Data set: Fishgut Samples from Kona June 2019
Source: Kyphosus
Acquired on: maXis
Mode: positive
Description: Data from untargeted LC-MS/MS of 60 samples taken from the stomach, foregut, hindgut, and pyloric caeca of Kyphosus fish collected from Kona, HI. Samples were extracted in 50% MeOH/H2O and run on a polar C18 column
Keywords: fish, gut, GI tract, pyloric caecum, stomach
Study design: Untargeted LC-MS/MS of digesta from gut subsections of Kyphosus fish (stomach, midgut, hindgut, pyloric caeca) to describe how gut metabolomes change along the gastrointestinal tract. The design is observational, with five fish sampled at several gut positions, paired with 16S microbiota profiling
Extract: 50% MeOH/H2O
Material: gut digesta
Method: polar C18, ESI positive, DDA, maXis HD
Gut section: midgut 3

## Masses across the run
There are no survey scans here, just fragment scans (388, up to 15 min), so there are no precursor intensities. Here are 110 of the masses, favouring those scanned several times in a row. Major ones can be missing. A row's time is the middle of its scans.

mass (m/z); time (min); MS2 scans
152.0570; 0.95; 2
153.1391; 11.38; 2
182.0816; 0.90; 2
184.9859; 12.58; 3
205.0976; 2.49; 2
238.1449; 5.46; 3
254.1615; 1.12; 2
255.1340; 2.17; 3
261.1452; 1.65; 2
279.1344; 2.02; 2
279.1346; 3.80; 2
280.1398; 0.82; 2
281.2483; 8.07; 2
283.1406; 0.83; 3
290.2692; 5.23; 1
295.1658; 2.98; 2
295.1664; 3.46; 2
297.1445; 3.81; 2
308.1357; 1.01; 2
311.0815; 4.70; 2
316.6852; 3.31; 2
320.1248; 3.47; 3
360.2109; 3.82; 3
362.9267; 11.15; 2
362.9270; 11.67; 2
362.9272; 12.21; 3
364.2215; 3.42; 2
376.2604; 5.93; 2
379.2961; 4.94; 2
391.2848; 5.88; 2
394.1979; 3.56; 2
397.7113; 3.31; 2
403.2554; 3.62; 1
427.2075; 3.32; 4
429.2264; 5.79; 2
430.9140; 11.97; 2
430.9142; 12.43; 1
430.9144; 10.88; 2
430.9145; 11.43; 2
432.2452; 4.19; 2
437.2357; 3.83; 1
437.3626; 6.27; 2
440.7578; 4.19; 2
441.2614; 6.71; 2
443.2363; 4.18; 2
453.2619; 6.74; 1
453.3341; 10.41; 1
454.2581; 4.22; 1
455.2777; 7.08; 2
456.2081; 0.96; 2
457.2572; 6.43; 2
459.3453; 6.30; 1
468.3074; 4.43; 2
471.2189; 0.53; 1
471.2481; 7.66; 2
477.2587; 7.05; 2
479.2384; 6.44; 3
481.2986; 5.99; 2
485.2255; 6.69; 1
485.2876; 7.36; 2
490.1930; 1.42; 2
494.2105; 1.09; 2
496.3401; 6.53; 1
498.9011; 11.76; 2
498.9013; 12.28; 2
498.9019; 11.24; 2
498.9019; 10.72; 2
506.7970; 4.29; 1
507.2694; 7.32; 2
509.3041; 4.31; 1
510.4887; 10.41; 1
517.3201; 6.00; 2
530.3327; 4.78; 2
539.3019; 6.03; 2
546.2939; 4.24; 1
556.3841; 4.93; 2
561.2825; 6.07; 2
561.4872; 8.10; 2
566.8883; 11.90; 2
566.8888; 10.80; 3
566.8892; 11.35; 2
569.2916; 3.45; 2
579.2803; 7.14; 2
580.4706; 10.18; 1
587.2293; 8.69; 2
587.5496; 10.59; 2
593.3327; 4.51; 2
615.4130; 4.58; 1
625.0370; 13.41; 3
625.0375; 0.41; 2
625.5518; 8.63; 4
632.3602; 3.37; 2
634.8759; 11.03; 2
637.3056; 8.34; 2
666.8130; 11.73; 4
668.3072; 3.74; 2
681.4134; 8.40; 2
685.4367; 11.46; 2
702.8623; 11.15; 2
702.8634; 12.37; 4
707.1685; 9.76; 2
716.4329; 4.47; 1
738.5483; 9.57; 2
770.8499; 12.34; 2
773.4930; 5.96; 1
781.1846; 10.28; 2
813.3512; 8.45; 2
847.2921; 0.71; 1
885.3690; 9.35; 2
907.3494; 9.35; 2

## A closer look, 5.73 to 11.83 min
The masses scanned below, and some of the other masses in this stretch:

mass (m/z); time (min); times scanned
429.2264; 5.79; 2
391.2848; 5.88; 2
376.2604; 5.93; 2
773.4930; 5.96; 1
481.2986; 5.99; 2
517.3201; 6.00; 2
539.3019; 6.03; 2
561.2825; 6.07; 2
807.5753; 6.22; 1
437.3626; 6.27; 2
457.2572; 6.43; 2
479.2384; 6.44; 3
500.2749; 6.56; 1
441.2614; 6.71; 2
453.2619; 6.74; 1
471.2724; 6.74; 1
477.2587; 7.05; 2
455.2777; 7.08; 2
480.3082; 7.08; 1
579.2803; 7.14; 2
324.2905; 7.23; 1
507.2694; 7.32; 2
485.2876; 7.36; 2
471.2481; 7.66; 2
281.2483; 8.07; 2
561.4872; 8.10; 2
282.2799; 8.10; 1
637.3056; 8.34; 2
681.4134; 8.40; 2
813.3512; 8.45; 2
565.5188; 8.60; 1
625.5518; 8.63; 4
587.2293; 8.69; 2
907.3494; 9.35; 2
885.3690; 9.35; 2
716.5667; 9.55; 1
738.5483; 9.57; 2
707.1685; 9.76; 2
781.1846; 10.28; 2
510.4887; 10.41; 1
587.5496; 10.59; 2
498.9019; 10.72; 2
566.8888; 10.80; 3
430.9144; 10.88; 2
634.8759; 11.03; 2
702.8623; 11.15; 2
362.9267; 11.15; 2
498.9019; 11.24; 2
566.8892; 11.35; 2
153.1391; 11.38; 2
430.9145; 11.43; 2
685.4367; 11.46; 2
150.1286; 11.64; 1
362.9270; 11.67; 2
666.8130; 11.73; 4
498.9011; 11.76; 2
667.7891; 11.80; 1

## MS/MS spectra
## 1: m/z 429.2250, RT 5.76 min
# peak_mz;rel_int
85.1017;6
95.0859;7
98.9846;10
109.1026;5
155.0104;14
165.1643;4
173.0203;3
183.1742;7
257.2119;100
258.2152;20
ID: Tentatively the lipid LPG 12:0 (C18H37O9P, [M+H]+).
Peak formulas, by exact mass: m/z 257.2119 C15H29O3+; m/z 183.1742 C12H23O+; m/z 155.0104 C3H8O5P+; m/z 98.9846 H4O4P+; m/z 95.0859 C7H11+; m/z 85.1017 C6H13+

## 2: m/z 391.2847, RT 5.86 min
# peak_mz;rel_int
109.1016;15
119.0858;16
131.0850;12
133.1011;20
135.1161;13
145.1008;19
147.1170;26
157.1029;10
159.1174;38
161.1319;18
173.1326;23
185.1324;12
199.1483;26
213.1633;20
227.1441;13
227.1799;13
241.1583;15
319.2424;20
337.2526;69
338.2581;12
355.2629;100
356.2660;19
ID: Ion C24H39O4+, likely [M+H]+ of C24H38O4; structure open. Class: Steroids and steroid derivatives.
Peak formulas, by exact mass: m/z 355.2629 C24H35O2+ loss of 2 H2O; m/z 337.2526 C24H33O+ loss of 3 H2O; m/z 319.2424 C24H31+; m/z 227.1799 C17H23+; m/z 213.1633 C16H21+; m/z 199.1483 C15H19+; m/z 185.1324 C14H17+; m/z 173.1326 C13H17+; m/z 161.1319 C12H17+; m/z 159.1174 C12H15+; m/z 147.1170 C11H15+; m/z 145.1008 C11H13+; m/z 133.1011 C10H13+; m/z 131.0850 C10H11+; m/z 119.0858 C9H11+; m/z 109.1016 C8H13+
Ranked candidates: CC(CCC(=O)O)C1CCC2C3CC(=O)C4CC(O)CCC4(C)C3CCC12C as [M+H]+, p=16%; 3beta,7beta-Dihydroxychol-5-en-24-oic Acid, CC(CCC(=O)O)C1CCC2C3C(O)C=C4CC(O)CCC4(C)C3CCC12C as [M+H]+, p=6%; Muricholic acid, CC(CCC(=O)O)C1CCC2C3C(O)C(O)C4CC(O)CCC4(C)C3CCC12C as [M+H-H2O]+, p=4%; 12alpha-hydroxy-3-oxo-5beta-cholan-24-oate, CC(CCC(=O)O)C1CCC2C3CCC4CC(=O)CCC4(C)C3CC(O)C12C as [M+H]+, p=4%; other, p=70%

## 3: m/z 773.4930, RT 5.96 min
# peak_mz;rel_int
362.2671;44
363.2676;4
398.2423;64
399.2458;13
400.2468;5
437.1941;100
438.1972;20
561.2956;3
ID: Tentative composition C42H66N6NaO6+. Another ion of the same compound would help confirm this.

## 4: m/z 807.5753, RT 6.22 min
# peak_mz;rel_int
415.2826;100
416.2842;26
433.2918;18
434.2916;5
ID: Ion formula C48H80NaO8+; adduct and structure open. Class: Steroids and steroid derivatives.
Peak formulas, by exact mass: m/z 433.2918 C24H42NaO5+; m/z 415.2826 C24H40NaO4+

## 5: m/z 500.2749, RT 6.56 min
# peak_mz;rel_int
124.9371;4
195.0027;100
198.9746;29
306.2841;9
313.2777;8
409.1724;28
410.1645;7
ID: [M+Na]+ of C23H44NO7P; a weak lead is GP-NAE 18:2, CCCCCC=CCC=CCCCCCCCC(=O)NCCOP(=O)(O)OCC(O)CO or something close to it.
Peak formulas, by exact mass: m/z 195.0027 C3H9NaO6P+

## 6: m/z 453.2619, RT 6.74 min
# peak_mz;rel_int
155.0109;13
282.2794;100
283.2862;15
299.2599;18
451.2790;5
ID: Ion formula C21H42O8P+; adduct and structure open. Another ion of the same compound would help confirm this. Much of the strong signal is not assigned to this ion.

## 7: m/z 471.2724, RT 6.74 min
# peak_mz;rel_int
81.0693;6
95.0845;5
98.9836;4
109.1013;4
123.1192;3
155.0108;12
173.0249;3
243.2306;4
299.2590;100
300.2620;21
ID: [M+H]+ of LPG 15:0, C21H43O9P.
Peak formulas, by exact mass: m/z 299.2590 C18H35O3+; m/z 155.0108 C3H8O5P+; m/z 81.0693 C6H9+

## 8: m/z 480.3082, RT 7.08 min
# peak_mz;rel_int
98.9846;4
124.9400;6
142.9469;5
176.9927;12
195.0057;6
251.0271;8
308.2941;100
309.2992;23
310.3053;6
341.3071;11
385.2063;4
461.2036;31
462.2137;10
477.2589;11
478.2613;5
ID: Ion formula C23H47NO7P+; adduct and structure open.

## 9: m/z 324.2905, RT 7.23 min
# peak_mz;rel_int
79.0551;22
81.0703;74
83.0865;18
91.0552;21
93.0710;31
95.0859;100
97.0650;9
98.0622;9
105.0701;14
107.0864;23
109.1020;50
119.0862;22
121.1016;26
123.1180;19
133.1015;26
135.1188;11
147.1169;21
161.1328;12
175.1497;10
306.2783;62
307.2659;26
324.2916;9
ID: Ion formula C20H38NO2+; adduct and structure open.
Peak formulas, by exact mass: m/z 324.2916 C20H38NO2+ (precursor); m/z 161.1328 C12H17+; m/z 147.1169 C11H15+; m/z 133.1015 C10H13+; m/z 123.1180 C9H15+; m/z 121.1016 C9H13+; m/z 119.0862 C9H11+; m/z 109.1020 C8H13+; m/z 107.0864 C8H11+; m/z 105.0701 C8H9+; m/z 97.0650 C6H9O+; m/z 95.0859 C7H11+; m/z 93.0710 C7H9+; m/z 91.0552 C7H7+; m/z 83.0865 C6H11+; m/z 81.0703 C6H9+; m/z 79.0551 C6H7+

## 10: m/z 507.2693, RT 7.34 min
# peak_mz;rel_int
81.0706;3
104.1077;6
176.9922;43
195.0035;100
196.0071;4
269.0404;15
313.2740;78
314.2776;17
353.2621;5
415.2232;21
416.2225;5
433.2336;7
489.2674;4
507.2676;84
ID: [M+Na]+ of LPG 16:0, C22H45O9P.
Peak formulas, by exact mass: m/z 507.2676 C22H45NaO9P+ (precursor); m/z 433.2336 C19H39NaO7P+ loss of C3H6O2; m/z 415.2232 C19H37NaO6P+ loss of C3H8O3; m/z 313.2740 C19H37O3+; m/z 269.0404 C6H15NaO8P+; m/z 195.0035 C3H9NaO6P+; m/z 176.9922 C3H7NaO5P+

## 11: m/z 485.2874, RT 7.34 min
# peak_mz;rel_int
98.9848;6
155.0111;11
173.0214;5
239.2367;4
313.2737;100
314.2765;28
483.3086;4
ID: Appears at about the same time as scan 10, and together they fit one molecule, C22H45O9P, as [M+Na]+ there and [M+H]+ here. Lipid LPG 16:0 (C22H45O9P, [M+H]+), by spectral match.
Peak formulas, by exact mass: m/z 313.2737 C19H37O3+; m/z 239.2367 C16H31O+; m/z 173.0214 C3H10O6P+; m/z 155.0111 C3H8O5P+

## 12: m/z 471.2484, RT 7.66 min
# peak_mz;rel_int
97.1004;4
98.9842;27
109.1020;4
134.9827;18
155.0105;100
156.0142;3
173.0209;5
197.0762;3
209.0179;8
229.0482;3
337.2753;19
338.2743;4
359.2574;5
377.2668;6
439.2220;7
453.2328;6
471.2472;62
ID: [M+Na]+ of C22H41O7P; a weak lead is CCCCCC=CCC=CCCCCCCCC(=O)OCC(O)COP(=O)(O)OC or something close to it.
Peak formulas, by exact mass: m/z 471.2472 C22H41NaO7P+ (precursor); m/z 439.2220 C21H37NaO6P+ loss of CH4O; m/z 377.2668 C21H38NaO4+ loss of CH3O3P; m/z 359.2574 C21H36NaO3+; m/z 337.2753 C21H37O3+; m/z 134.9827 CH5NaO4P+

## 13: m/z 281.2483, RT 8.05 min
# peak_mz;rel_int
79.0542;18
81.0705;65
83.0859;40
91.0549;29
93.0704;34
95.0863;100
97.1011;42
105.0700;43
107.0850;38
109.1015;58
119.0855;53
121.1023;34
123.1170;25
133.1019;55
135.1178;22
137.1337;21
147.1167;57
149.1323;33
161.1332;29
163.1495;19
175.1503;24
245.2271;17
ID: Ion formula C18H33O2+; adduct and structure open.
Peak formulas, by exact mass: m/z 245.2271 C18H29+ loss of 2 H2O; m/z 163.1495 C12H19+; m/z 149.1323 C11H17+; m/z 147.1167 C11H15+; m/z 137.1337 C10H17+; m/z 135.1178 C10H15+; m/z 133.1019 C10H13+; m/z 123.1170 C9H15+; m/z 121.1023 C9H13+; m/z 119.0855 C9H11+; m/z 109.1015 C8H13+; m/z 107.0850 C8H11+; m/z 105.0700 C8H9+; m/z 97.1011 C7H13+; m/z 95.0863 C7H11+; m/z 93.0704 C7H9+; m/z 91.0549 C7H7+; m/z 83.0859 C6H11+; m/z 81.0705 C6H9+; m/z 79.0542 C6H7+

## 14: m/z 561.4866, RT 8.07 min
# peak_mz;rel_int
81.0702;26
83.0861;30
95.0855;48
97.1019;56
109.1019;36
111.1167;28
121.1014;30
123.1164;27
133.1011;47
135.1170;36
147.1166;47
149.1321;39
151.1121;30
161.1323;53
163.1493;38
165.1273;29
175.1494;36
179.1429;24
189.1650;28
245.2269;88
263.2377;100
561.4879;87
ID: Ion formula C36H65O4+; adduct and structure open.
Peak formulas, by exact mass: m/z 561.4879 C36H65O4+ (precursor); m/z 263.2377 C18H31O+; m/z 245.2269 C18H29+; m/z 189.1650 C14H21+; m/z 179.1429 C12H19O+; m/z 175.1494 C13H19+; m/z 165.1273 C11H17O+; m/z 163.1493 C12H19+; m/z 161.1323 C12H17+; m/z 151.1121 C10H15O+; m/z 149.1321 C11H17+; m/z 147.1166 C11H15+; m/z 135.1170 C10H15+; m/z 133.1011 C10H13+; m/z 123.1164 C9H15+; m/z 121.1014 C9H13+; m/z 111.1167 C8H15+; m/z 109.1019 C8H13+; m/z 97.1019 C7H13+; m/z 95.0855 C7H11+; m/z 83.0861 C6H11+; m/z 81.0702 C6H9+

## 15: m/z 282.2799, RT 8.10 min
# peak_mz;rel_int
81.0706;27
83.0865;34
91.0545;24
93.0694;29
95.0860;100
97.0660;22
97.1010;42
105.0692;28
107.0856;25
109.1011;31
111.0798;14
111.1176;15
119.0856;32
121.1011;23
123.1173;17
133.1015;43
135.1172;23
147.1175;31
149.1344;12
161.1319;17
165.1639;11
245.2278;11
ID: Ion formula C18H36NO+; adduct and structure open.
Peak formulas, by exact mass: m/z 165.1639 C12H21+; m/z 147.1175 C11H15+; m/z 135.1172 C10H15+; m/z 133.1015 C10H13+; m/z 123.1173 C9H15+; m/z 121.1011 C9H13+; m/z 119.0856 C9H11+; m/z 111.1176 C8H15+; m/z 111.0798 C7H11O+; m/z 109.1011 C8H13+; m/z 107.0856 C8H11+; m/z 105.0692 C8H9+; m/z 97.1010 C7H13+; m/z 97.0660 C6H9O+; m/z 95.0860 C7H11+; m/z 93.0694 C7H9+; m/z 91.0545 C7H7+; m/z 83.0865 C6H11+; m/z 81.0706 C6H9+

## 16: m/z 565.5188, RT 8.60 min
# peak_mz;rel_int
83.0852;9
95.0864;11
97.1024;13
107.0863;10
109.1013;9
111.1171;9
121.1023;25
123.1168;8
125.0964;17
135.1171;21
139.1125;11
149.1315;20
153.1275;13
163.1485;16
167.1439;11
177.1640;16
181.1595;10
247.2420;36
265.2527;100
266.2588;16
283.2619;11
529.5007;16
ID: Ion formula C36H69O4+; adduct and structure open. Class: Fatty Acyls.
Peak formulas, by exact mass: m/z 529.5007 C36H65O2+ loss of 2 H2O; m/z 265.2527 C18H33O+; m/z 247.2420 C18H31+; m/z 181.1595 C12H21O+; m/z 177.1640 C13H21+; m/z 167.1439 C11H19O+; m/z 163.1485 C12H19+; m/z 153.1275 C10H17O+; m/z 139.1125 C9H15O+; m/z 135.1171 C10H15+; m/z 125.0964 C8H13O+; m/z 123.1168 C9H15+; m/z 121.1023 C9H13+; m/z 111.1171 C8H15+; m/z 109.1013 C8H13+; m/z 107.0863 C8H11+; m/z 97.1024 C7H13+; m/z 95.0864 C7H11+; m/z 83.0852 C6H11+

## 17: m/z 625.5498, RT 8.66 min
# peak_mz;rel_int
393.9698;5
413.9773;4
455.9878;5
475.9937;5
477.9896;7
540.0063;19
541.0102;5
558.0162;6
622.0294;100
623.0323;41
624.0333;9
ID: Ion formula C37H73N2O5+; adduct and structure open. Much of the strong signal is not assigned to this ion.

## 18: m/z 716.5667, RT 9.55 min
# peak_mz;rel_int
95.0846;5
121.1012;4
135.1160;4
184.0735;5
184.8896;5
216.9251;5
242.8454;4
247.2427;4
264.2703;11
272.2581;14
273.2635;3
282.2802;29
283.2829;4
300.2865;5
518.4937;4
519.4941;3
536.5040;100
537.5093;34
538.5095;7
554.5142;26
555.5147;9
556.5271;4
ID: Ion C40H78NO9+, likely [M+H]+ of C40H77NO9; structure open. Class: Sphingolipids.
Peak formulas, by exact mass: m/z 554.5142 C34H68NO4+; m/z 536.5040 C34H66NO3+; m/z 282.2802 C18H36NO+; m/z 272.2581 C16H34NO2+; m/z 121.1012 C9H13+

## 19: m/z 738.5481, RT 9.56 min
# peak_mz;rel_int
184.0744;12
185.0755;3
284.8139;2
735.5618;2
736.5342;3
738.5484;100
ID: Appears at about the same time as scan 18, and together they fit one molecule, C40H77NO9, as [M+H]+ there and [M+Na]+ here. Going by this scan only: [M+H]+ of PC O-34:5, C42H76NO7P (rule-based lipid annotation). Sum composition; the individual chains are not resolved.
Peak formulas, by exact mass: m/z 738.5484 C42H77NO7P+ (precursor); m/z 184.0744 C5H15NO4P+

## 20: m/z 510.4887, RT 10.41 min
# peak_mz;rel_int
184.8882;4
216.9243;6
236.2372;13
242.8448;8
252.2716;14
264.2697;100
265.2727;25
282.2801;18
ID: Fragments are those of a ceramide. Mass fits Cer 18:1;O2/14:0, C32H63NO3, as [M+H]+.
Peak formulas, by exact mass: m/z 282.2801 C18H36NO+; m/z 264.2697 C18H34N+; m/z 236.2372 C16H30N+

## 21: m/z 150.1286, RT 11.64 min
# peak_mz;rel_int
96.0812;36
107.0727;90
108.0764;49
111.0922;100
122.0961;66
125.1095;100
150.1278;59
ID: Ion formula C10H16N+; adduct and structure open.

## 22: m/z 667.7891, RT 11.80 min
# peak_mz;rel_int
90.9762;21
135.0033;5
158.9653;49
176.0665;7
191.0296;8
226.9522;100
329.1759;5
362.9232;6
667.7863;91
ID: Likely inorganic or metal-containing ion.

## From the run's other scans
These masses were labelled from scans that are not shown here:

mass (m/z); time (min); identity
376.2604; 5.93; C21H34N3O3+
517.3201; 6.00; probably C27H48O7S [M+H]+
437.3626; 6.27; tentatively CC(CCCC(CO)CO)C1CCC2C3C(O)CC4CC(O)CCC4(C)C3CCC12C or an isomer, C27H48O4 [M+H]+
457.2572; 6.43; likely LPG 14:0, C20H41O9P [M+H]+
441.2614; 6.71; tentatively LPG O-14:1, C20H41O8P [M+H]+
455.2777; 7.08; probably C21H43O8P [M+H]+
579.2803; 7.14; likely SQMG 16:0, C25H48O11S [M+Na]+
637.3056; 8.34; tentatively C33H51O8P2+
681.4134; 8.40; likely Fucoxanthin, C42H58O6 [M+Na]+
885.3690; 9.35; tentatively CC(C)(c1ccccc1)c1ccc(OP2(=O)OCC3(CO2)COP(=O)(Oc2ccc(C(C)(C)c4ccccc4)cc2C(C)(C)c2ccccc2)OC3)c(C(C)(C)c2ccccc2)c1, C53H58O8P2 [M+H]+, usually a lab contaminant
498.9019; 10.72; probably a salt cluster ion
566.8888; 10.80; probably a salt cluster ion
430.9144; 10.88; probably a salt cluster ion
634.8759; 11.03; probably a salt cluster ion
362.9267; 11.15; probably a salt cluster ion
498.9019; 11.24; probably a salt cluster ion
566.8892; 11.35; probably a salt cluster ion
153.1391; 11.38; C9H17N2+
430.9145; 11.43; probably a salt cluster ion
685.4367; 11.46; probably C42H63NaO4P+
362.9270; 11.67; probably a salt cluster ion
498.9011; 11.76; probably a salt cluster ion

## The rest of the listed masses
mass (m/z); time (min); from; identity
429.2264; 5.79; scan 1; tentatively LPG 12:0, C18H37O9P [M+H]+
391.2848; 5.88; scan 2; probably C24H38O4 [M+H]+
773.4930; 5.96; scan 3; tentatively C42H66N6NaO6+
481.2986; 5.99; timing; probably [M+H-2H2O]+ of the molecule that gives 517.3201 (C27H48O7S)
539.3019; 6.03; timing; probably [M+Na]+ of the molecule that gives 517.3201 (C27H48O7S)
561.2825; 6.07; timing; probably [M+2Na-H]+ of the molecule that gives 517.3201 (C27H48O7S)
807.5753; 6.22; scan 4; C48H80NaO8+
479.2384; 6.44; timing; probably [M+Na]+ of the molecule that gives 457.2572 (likely LPG 14:0)
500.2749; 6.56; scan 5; tentatively GP-NAE 18:2 or an isomer, C23H44NO7P [M+Na]+
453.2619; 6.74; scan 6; probably C21H42O8P+ (the spectrum may be mixed)
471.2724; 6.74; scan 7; LPG 15:0, C21H43O9P [M+H]+
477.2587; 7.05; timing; probably [M+Na]+ of the molecule that gives 455.2777 (C21H43O8P)
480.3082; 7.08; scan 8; probably C23H47NO7P+
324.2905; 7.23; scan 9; C20H38NO2+
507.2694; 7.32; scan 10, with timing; probably [M+Na]+ of the molecule that gives 485.2876 (putatively LPG 16:0)
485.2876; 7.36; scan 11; putatively LPG 16:0, C22H45O9P [M+H]+
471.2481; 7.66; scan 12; tentatively CCCCCC=CCC=CCCCCCCCC(=O)OCC(O)COP(=O)(O)OC or an isomer, C22H41O7P [M+Na]+
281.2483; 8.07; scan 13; C18H33O2+
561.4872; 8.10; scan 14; C36H65O4+
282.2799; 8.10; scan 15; C18H36NO+
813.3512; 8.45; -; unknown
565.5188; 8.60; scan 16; C36H69O4+
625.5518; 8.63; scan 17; probably C37H73N2O5+ (the spectrum may be mixed)
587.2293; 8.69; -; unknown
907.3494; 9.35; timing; probably [M+Na]+ of the molecule that gives 885.3690 (C53H58O8P2), usually a lab contaminant
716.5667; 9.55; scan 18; probably C40H77NO9 [M+H]+
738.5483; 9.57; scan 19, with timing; PC O-34:5, C42H76NO7P [M+H]+, though it may just be [M+Na]+ of the molecule that gives 716.5667 (C40H77NO9)
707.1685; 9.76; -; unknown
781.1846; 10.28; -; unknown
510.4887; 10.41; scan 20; Cer 18:1;O2/14:0, C32H63NO3 [M+H]+
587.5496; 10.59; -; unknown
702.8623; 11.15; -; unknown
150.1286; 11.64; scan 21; probably C10H16N+
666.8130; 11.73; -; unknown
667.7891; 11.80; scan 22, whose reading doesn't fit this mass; unknown

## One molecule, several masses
- At 6.00 min, 4 masses probably come from one molecule, C27H48O7S: 517.3201 [M+H]+, 539.3019 [M+Na]+, 481.2986 [M+H-2H2O]+ and 561.2825 [M+2Na-H]+.
- At 6.43 min, 2 masses probably come from one molecule, likely LPG 14:0 (C20H41O9P): 457.2572 [M+H]+ and 479.2384 [M+Na]+.
- At 7.08 min, 2 masses probably come from one molecule, C21H43O8P: 455.2777 [M+H]+ and 477.2587 [M+Na]+.
- At 7.36 min, 2 masses probably come from one molecule, putatively LPG 16:0 (C22H45O9P): 485.2876 [M+H]+ and 507.2694 [M+Na]+.
- At 9.35 min, 2 masses probably come from one molecule, tentatively CC(C)(c1ccccc1)c1ccc(OP2(=O)OCC3(CO2)COP(=O)(Oc2ccc(C(C)(C)c4ccccc4)cc2C(C)(C)c2ccccc2)OC3)c(C(C)(C)c2ccccc2)c1 (C53H58O8P2), usually a lab contaminant: 885.3690 [M+H]+ and 907.3494 [M+Na]+.